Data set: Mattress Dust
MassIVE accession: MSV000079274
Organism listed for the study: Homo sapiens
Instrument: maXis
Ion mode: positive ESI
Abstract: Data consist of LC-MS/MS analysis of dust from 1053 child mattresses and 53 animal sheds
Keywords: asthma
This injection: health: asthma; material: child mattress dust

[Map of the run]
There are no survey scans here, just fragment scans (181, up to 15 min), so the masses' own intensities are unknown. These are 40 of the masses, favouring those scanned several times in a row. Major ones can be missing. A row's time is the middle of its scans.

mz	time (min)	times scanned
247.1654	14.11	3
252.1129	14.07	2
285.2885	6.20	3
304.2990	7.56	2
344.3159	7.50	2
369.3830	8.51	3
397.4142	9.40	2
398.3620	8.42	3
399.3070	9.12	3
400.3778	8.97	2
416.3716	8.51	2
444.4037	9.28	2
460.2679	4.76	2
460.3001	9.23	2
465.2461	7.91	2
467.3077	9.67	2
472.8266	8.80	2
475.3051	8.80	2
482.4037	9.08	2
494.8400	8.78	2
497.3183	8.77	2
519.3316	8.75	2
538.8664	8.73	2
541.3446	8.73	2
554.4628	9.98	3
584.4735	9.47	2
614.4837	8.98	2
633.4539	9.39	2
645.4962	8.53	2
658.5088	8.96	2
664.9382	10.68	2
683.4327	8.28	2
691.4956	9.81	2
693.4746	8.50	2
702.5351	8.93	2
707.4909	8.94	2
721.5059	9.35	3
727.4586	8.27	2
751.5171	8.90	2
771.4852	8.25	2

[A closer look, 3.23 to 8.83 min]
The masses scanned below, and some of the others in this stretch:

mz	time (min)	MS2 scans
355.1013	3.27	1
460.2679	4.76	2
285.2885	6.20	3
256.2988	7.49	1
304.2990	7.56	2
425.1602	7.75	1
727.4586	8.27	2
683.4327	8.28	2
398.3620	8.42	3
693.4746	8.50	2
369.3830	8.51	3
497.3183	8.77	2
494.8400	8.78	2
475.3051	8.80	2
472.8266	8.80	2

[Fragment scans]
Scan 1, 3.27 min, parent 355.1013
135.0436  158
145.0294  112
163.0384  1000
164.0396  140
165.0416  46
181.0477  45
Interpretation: [M+H]+ of C16H18O9, probably Chlorogenic Acid, O=C(C=Cc1ccc(O)c(O)c1)OC1CC(O)(C(=O)O)CC(O)C1O. Class: Cinnamic acids and derivatives.
Peak formulas, by exact mass: 135.0436 C8H7O2+; 145.0294 C9H5O2+; 163.0384 C9H7O3+ caffeoyl acylium; 181.0477 C9H9O4+
Ranked candidates for C16H18O9 [M+H]+: Chlorogenic Acid, O=C(C=Cc1ccc(O)c(O)c1)OC1CC(O)(C(=O)O)CC(O)C1O: 87%; Cryptochlorogenic acid, O=C(C=Cc1ccc(O)c(O)c1)OC1C(O)CC(O)(C(=O)O)CC1O: 4%; other: 9%

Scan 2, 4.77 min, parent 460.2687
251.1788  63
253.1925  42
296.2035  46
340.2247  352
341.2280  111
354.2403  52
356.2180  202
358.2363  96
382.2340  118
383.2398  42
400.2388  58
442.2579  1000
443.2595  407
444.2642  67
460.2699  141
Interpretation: Ranked ion formulas (unconfirmed): C24H39NNaO6+ 0.18. Losses from the precursor: H2O to 442.2579.

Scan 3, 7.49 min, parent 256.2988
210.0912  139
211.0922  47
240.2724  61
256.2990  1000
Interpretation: Ion formula probably C17H38N+.

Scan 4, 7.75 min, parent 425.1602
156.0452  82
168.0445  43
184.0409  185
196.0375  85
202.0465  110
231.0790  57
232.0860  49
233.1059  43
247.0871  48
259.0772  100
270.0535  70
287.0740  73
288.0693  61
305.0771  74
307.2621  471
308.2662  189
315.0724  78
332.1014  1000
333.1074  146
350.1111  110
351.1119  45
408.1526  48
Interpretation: [M+H]+ of C25H20N4O3; best candidate, uncertain: Cc1ccc(C(N)=O)cc1N=Nc1c(O)c(C(=O)Nc2ccccc2)cc2ccccc12. Class: Naphthalenes.
Peak formulas, by exact mass: 156.0452 C10H6NO+; 168.0445 C11H6NO+; 184.0409 C11H6NO2+; 232.0860 C15H10N3+; 247.0871 C16H11N2O+; 259.0772 C18H11O2+; 332.1014 C19H14N3O3+
Ranked candidates for C25H20N4O3 [M+H]+: Cc1ccc(C(N)=O)cc1N=Nc1c(O)c(C(=O)Nc2ccccc2)cc2ccccc12: 69%; other: 31%

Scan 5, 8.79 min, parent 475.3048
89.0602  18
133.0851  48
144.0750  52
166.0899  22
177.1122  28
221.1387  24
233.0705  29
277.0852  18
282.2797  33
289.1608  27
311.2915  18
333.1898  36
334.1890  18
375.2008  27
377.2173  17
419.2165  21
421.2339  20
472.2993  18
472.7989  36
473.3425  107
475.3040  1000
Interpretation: Fragments with one fitting formula: 144.0750 C5H10N3O2+, 89.0602 C4H9O2+. Commonly read as 89.0602 (polyethylene glycol unit), though other structures fit.

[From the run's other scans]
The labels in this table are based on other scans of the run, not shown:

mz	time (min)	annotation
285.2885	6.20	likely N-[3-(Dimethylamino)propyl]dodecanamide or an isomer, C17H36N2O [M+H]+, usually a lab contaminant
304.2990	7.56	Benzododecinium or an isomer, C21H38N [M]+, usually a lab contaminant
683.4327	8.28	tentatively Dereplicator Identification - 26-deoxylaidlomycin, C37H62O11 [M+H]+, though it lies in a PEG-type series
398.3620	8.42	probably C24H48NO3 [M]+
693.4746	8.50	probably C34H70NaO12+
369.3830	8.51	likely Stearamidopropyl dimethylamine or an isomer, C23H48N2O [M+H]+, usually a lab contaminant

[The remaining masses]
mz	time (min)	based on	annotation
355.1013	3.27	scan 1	likely Chlorogenic Acid, C16H18O9 [M+H]+
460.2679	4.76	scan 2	no label
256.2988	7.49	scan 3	tentatively C17H38N+
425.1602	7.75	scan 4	tentatively Cc1ccc(C(N)=O)cc1N=Nc1c(O)c(C(=O)Nc2ccccc2)cc2ccccc12, C25H20N4O3 [M+H]+
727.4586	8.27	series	likely an ethoxylated polymer, one of a series 44.026 Da apart in neutral mass
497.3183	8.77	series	likely an ethoxylated polymer, one of a series 44.026 Da apart in neutral mass
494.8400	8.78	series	likely an ethoxylated polymer, one of a series 44.026 Da apart in neutral mass
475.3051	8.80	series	likely an ethoxylated polymer, one of a series 44.026 Da apart in neutral mass
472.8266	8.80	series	likely an ethoxylated polymer, one of a series 44.026 Da apart in neutral mass